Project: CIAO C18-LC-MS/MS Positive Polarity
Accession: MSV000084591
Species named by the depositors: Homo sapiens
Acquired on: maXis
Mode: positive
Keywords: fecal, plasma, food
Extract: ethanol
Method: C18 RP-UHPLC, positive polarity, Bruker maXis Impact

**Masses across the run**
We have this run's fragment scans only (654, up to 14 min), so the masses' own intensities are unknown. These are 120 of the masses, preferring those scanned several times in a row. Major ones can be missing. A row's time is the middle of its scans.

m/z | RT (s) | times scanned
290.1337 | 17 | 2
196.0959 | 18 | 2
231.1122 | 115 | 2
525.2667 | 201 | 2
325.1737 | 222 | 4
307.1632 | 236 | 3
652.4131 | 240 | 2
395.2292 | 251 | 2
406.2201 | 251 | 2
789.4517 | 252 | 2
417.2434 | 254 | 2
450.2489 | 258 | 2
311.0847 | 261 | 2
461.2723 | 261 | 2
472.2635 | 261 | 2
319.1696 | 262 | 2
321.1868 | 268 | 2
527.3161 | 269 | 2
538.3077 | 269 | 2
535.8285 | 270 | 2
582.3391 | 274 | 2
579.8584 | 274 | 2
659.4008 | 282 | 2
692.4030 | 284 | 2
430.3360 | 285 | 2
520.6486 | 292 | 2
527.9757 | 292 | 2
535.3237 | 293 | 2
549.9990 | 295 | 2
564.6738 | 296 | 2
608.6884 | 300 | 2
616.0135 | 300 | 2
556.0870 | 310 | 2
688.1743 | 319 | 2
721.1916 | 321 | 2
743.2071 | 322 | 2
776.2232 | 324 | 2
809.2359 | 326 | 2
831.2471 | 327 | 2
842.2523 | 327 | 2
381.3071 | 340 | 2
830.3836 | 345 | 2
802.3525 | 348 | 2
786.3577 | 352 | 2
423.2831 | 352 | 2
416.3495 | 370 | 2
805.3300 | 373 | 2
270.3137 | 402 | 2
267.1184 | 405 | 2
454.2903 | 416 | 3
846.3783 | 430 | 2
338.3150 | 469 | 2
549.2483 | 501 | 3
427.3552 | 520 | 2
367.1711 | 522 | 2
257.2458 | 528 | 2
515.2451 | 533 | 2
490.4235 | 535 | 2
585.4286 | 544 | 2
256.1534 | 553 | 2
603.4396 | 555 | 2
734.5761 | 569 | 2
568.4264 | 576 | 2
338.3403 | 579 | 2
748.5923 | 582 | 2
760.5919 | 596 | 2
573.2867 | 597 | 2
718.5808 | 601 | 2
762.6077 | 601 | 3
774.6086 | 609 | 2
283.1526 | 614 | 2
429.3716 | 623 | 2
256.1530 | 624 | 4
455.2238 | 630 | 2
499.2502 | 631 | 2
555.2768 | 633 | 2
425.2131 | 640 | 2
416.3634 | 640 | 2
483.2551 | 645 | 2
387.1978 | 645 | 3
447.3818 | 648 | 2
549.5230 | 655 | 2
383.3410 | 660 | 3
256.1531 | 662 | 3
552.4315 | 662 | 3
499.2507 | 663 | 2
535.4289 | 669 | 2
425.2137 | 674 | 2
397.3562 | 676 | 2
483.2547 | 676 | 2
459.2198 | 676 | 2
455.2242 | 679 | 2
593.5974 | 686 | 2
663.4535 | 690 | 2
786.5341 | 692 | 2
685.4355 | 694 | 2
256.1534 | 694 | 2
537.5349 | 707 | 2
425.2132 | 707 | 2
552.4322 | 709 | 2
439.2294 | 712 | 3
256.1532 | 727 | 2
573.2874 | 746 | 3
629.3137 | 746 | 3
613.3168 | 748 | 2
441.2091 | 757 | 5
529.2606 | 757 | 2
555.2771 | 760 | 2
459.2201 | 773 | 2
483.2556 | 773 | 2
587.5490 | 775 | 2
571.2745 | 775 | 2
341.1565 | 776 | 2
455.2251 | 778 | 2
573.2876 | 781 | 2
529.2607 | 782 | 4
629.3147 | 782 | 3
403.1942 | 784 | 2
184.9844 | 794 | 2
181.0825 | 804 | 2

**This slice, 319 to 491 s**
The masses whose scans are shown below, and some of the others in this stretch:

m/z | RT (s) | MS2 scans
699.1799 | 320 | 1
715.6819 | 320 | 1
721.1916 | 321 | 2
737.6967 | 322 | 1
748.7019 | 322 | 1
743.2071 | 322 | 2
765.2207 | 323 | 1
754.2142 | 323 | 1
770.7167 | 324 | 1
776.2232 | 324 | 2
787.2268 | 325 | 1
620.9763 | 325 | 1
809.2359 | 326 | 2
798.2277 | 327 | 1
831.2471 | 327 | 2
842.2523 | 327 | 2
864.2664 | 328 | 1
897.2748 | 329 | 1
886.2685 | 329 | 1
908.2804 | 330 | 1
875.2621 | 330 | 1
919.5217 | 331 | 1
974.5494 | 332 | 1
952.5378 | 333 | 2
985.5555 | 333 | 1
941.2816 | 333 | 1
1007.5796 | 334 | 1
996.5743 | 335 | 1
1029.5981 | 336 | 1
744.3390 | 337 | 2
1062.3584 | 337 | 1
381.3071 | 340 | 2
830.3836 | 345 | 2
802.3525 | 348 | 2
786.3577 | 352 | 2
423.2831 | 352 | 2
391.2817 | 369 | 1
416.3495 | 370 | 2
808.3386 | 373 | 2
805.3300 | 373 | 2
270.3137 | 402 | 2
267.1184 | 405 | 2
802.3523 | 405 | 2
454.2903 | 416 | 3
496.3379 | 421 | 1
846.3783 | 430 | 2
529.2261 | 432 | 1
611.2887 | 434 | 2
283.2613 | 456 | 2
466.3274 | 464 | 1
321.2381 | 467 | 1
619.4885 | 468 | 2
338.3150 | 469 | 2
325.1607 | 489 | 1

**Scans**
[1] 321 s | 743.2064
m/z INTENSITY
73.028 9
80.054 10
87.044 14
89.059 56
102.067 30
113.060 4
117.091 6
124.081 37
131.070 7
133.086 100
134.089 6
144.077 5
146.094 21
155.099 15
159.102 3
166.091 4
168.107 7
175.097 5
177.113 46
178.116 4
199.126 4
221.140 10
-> Fragments with one fitting formula: 89.059 C4H9O2+, 87.044 C4H7O2+, 73.028 C3H5O2+.

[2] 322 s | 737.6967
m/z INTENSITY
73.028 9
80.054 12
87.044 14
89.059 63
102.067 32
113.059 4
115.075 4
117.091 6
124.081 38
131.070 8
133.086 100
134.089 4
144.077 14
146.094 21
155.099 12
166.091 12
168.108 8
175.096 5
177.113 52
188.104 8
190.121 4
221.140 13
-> Fragments with one fitting formula: 89.059 C4H9O2+, 87.044 C4H7O2+, 73.028 C3H5O2+.

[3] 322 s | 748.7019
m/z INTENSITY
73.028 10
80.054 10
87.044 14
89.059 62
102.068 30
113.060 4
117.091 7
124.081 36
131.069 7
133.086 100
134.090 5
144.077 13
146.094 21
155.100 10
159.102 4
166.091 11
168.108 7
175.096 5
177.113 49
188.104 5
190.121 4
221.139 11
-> Fragments with one fitting formula: 89.059 C4H9O2+, 87.044 C4H7O2+, 73.028 C3H5O2+.

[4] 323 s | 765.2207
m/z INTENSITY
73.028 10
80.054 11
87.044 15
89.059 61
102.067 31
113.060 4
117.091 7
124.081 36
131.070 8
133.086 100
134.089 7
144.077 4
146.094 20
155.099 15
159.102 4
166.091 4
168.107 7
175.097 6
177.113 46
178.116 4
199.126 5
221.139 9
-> Fragments with one fitting formula: 89.059 C4H9O2+, 87.044 C4H7O2+, 73.028 C3H5O2+.

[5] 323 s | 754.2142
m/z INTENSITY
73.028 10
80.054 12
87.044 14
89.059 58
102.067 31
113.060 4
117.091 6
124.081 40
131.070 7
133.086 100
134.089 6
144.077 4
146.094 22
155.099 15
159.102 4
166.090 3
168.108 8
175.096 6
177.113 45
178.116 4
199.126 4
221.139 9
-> Fragments with one fitting formula: 89.059 C4H9O2+, 87.044 C4H7O2+, 73.028 C3H5O2+.

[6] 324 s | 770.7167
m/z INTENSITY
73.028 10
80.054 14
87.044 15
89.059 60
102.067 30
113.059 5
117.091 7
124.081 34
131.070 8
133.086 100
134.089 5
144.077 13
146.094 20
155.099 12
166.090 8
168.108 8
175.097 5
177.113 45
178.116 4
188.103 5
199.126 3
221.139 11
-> Fragments with one fitting formula: 89.059 C4H9O2+, 87.044 C4H7O2+, 73.028 C3H5O2+.

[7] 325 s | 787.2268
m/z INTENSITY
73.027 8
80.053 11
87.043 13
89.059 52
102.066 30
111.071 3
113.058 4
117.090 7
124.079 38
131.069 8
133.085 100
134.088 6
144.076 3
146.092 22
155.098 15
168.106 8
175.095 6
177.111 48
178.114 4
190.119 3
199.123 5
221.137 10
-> Fragments with one fitting formula: 89.059 C4H9O2+, 87.043 C4H7O2+, 73.027 C3H5O2+.

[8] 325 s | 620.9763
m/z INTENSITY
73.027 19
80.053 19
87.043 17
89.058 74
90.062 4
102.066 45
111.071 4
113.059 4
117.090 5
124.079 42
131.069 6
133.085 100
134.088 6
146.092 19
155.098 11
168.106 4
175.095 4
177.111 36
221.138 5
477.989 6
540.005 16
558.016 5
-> Fragments with one fitting formula: 89.058 C4H9O2+, 87.043 C4H7O2+, 73.027 C3H5O2+.

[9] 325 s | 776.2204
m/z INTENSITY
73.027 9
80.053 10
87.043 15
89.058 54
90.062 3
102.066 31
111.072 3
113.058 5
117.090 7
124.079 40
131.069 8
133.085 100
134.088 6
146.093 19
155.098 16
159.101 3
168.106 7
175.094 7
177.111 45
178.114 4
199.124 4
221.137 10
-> Fragments with one fitting formula: 89.058 C4H9O2+, 87.043 C4H7O2+, 73.027 C3H5O2+.

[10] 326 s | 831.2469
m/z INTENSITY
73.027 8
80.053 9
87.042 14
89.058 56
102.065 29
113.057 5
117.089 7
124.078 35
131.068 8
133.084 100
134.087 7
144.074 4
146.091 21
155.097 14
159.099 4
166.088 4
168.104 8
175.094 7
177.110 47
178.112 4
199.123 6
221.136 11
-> Fragments with one fitting formula: 89.058 C4H9O2+, 87.042 C4H7O2+, 73.027 C3H5O2+.

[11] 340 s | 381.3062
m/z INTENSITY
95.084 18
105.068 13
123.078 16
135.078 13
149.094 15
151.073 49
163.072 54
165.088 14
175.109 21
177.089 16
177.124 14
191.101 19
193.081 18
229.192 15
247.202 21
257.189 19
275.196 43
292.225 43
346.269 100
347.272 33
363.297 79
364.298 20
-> Losses from the precursor: H2O + NH3 to 346.269.

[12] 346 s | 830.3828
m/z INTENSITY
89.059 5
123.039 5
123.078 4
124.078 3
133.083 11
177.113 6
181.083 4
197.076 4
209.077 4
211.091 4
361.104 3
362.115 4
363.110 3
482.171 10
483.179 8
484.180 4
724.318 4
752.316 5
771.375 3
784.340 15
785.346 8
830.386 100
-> Losses from the precursor: C2H6O to 784.340. Fragments with one fitting formula: 89.059 C4H9O2+.

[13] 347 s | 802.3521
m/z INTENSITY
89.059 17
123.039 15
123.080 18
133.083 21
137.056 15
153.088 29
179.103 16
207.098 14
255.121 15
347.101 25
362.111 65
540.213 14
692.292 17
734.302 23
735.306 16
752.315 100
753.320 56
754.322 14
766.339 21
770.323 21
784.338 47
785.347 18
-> Likely formula C43H51N3O12 ([M+H]+, ion C43H52N3O12+). (p = 0.72).
Assigned peaks: m/z 137.056 C3H9N2O4+; m/z 255.121 C13H19O5+; m/z 735.306 C39H47N2O12+ (loss of C4H5N); m/z 752.315 C42H46N3O10+; m/z 770.323 C42H48N3O11+ (loss of CH4O); m/z 784.338 C43H50N3O11+ (loss of H2O)
Structure candidates for C43H51N3O12 [M+H]+, most likely first: COC1C=COC2(C)Oc3c(C)c(O)c4c(O)c(c5c(nc6cc(C)ccn65)c4c3C2=O)NC(=O)C(CO)=CC=CC(C)C(O)C(C)C(O)C(C)C(OC(C)=O)C1C 15%; COC1C=COC2(C)Oc3c(C)c(O)c4c(O)c(c5c(nc6cc(C)ccn65)c4c3C2=O)NC(=O)C(C)=CC=CC(CO)C(O)C(C)C(O)C(C)C(OC(C)=O)C1C 7%; COC1C=COC2(C)Oc3c(C)c(O)c4c(O)c(c(C=Nc5ccccn5)c(O)c4c3C2=O)NC(=O)C(C)=CC=CC(C)C(O)C(C)C(O)C(C)C(OC(C)=O)C1C 7%; COC1C=COC2(C)Oc3c(C)c(O)c4c(O)c(c5c(nc6cc(C)ccn65)c4c3C2=O)NC(=O)C(C)=CC=CC(C)C(O)C(CO)C(O)C(C)C(OC(C)=O)C1C 6%; COC1C=COC2(C)Oc3c(C)c(O)c4c(O)c(c5c(nc6cc(C)ccn65)c4c3C2=O)NC(=O)C(C)=CC=CC(C)C(O)C(C)(O)C(O)C(C)C(OC(C)=O)C1C 6%; something else 59%

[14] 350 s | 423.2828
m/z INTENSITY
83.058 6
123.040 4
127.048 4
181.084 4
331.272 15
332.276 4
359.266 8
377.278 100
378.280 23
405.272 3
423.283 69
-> Likely formula C23H38N2O5 ([M+H]+, ion C23H39N2O5+). (p = 0.84).
Assigned peaks: m/z 181.084 C10H13O3+; m/z 331.272 C21H35N2O+ (loss of C2H4O4); m/z 359.266 C22H35N2O2+ (loss of CH2O2 + H2O); m/z 377.278 C22H37N2O3+ (loss of CH2O2); m/z 423.283 C23H39N2O5+ precursor

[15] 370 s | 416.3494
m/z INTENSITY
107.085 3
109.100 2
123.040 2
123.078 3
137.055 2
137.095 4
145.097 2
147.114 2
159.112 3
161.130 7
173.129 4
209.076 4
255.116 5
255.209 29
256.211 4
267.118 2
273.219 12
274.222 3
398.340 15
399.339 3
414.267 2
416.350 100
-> Likely Tomatidine, CC1CCC2(NC1)OC1CC3C4CCC5CC(O)CCC5(C)C4CCC3(C)C1C2C or a close isomer (C27H45NO2, [M+H]+). (p = 0.88). Class: Steroids and steroid derivatives.
Assigned peaks: m/z 107.085 C8H11+; m/z 109.100 C8H13+; m/z 137.095 C9H13O+; m/z 147.114 C11H15+; m/z 161.130 C12H17+; m/z 255.209 C19H27+ (loss of C8H19NO2); m/z 273.219 C19H29O+ (loss of C8H17NO); m/z 398.340 C27H44NO+ (loss of H2O); m/z 416.350 C27H46NO2+ precursor
Structure candidates for C27H45NO2 [M+H]+, most likely first: Tomatidine, CC1CCC2(NC1)OC1CC3C4CCC5CC(O)CCC5(C)C4CCC3(C)C1C2C 49%; CC1=C(CCC(C)CN)OC2CC3C4CCC5CC(O)CCC5(C)C4CCC3(C)C12 13%; COC1CCC2C(CCC3C2CCC2(C)C3CC3OC4(CCC(C)CN4)C(C)C32)C1 6%; CC1CCC2(NC1)OC1CC3C4CCC5CCCCC5(C)C4CCC3(C)C1(O)C2C (in silico) 3%; something else 29%

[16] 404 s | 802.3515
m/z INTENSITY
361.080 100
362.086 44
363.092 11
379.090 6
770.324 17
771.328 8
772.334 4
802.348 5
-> Likely formula C43H51N3O12 ([M+H]+, ion C43H52N3O12+). (p = 0.73).
Assigned peaks: m/z 770.324 C42H48N3O11+ (loss of CH4O); m/z 802.348 C43H52N3O12+ precursor
Structure candidates for C43H51N3O12 [M+H]+, most likely first: COC1C=COC2(C)Oc3c(C)c(O)c4c(O)c(c5c(nc6cc(C)ccn65)c4c3C2=O)NC(=O)C(C)=CC=CC(C)C(O)C(C)C(O)C(C)(O)C(OC(C)=O)C1C 11%; COC1C=COC2(C)Oc3c(C)c(O)c4c(O)c(c5c(nc6cc(C)ccn65)c4c3C2=O)NC(=O)C(C)=CC=CC(C)C(O)C(C)(O)C(O)C(C)C(OC(C)=O)C1C 9%; COC1C=COC2(C)Oc3c(C)c(O)c4c(O)c(c(C=Nc5ccncc5)c(O)c4c3C2=O)NC(=O)C(C)=CC=CC(C)C(O)C(C)C(O)C(C)C(OC(C)=O)C1C 7%; COC1C=COC2(C)Oc3c(C)c(O)c4c(O)c(c5c(nc6cc(CO)ccn65)c4c3C2=O)NC(=O)C(C)=CC=CC(C)C(O)C(C)C(O)C(C)C(OC(C)=O)C1C 6%; COC1C=COC2(C)Oc3c(C)c(O)c4c(O)c(c(C=Nc5ccccn5)c(O)c4c3C2=O)NC(=O)C(C)=CC=CC(C)C(O)C(C)C(O)C(C)C(OC(C)=O)C1C 4%; something else 63%

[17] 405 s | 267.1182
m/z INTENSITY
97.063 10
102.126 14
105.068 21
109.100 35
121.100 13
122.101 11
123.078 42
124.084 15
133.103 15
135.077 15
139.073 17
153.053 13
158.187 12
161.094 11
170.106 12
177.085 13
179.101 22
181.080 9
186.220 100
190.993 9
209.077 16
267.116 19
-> Losses from the precursor: C5H8O4 to 135.077. Fragments with one fitting formula: 102.126 C6H16N+.

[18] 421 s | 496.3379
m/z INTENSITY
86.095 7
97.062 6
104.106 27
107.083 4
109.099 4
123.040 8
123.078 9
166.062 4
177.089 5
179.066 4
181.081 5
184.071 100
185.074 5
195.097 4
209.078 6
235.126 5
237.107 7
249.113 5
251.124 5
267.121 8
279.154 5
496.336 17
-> lysophosphatidylcholine; LPC 16:0; C24H50NO7P; [M+H]+.
Assigned peaks: m/z 86.095 C5H12N+; m/z 97.062 C6H9O+; m/z 104.106 C5H14NO+; m/z 107.083 C8H11+; m/z 177.089 C11H13O2+; m/z 184.071 C5H15NO4P+; m/z 209.078 C11H13O4+; m/z 237.107 C13H17O4+; m/z 251.124 C14H19O4+; m/z 496.336 C24H51NO7P+ precursor

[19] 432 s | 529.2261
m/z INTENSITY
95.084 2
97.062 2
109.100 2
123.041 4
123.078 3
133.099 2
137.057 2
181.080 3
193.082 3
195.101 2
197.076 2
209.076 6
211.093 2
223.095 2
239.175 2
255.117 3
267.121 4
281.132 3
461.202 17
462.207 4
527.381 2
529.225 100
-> Unknown.

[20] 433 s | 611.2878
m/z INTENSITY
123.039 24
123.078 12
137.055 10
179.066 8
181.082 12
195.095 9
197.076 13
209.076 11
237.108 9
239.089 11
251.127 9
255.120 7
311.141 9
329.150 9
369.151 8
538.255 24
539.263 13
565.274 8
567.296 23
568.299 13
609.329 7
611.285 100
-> Losses from the precursor: CO2 to 567.296, CH2O2 to 565.274.

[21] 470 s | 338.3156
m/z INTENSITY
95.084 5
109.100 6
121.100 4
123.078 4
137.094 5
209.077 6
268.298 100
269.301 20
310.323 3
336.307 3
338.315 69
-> Formula candidates: C20H40N3O+, score 0.14.

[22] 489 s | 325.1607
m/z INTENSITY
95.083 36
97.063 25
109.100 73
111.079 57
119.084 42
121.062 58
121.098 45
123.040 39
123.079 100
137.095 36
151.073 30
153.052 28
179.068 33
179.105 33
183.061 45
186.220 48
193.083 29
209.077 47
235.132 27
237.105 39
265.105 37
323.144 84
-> Formula candidates: C15H26NaO6+, score 0.11; C15H24F3O4+, score 0.08. Losses from the precursor: C6H10O4 to 179.105.

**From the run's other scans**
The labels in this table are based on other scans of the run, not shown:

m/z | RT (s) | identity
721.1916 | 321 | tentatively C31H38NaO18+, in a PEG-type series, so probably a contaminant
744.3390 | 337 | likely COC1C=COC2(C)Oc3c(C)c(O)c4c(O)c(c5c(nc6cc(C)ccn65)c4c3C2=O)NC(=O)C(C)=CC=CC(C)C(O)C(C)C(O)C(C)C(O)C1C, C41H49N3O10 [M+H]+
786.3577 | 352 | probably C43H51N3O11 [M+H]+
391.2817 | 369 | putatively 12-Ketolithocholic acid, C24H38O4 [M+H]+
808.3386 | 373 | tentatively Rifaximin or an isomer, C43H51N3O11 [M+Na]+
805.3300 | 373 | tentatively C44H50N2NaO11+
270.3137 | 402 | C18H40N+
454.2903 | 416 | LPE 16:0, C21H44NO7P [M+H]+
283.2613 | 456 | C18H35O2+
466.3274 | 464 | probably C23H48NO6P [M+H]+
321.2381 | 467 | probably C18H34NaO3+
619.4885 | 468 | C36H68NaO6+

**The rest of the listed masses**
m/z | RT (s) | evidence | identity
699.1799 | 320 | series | probably an ethoxylated polymer, one of a series 44.026 Da apart in neutral mass
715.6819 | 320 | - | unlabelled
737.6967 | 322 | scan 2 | unlabelled
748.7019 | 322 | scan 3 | unlabelled
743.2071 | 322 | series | probably an ethoxylated polymer, one of a series 44.026 Da apart in neutral mass
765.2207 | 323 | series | probably an ethoxylated polymer, one of a series 44.026 Da apart in neutral mass
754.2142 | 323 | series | probably an ethoxylated polymer, one of a series 44.026 Da apart in neutral mass
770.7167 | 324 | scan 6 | unlabelled
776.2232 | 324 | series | probably an ethoxylated polymer, one of a series 44.026 Da apart in neutral mass
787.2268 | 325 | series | probably an ethoxylated polymer, one of a series 44.026 Da apart in neutral mass
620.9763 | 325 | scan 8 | unlabelled
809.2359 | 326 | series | probably an ethoxylated polymer, one of a series 44.026 Da apart in neutral mass
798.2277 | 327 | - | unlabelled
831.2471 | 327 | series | probably an ethoxylated polymer, one of a series 44.026 Da apart in neutral mass
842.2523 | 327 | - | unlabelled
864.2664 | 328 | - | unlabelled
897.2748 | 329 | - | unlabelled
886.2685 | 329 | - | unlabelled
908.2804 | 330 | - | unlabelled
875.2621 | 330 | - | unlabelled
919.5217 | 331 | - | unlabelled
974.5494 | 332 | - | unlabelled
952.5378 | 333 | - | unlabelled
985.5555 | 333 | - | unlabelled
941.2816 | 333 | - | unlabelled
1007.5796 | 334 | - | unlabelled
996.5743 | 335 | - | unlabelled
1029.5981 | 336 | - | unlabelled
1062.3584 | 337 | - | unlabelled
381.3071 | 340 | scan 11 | unlabelled
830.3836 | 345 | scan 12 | unlabelled
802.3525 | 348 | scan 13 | probably C43H51N3O12 [M+H]+
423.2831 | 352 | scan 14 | probably C23H38N2O5 [M+H]+
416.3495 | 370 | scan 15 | likely Tomatidine or an isomer, C27H45NO2 [M+H]+
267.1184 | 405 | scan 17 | unlabelled
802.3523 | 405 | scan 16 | probably C43H51N3O12 [M+H]+
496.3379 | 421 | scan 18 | LPC 16:0, C24H50NO7P [M+H]+
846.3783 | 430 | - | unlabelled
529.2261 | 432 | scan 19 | unlabelled
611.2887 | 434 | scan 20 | unlabelled
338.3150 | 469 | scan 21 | unlabelled
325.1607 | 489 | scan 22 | unlabelled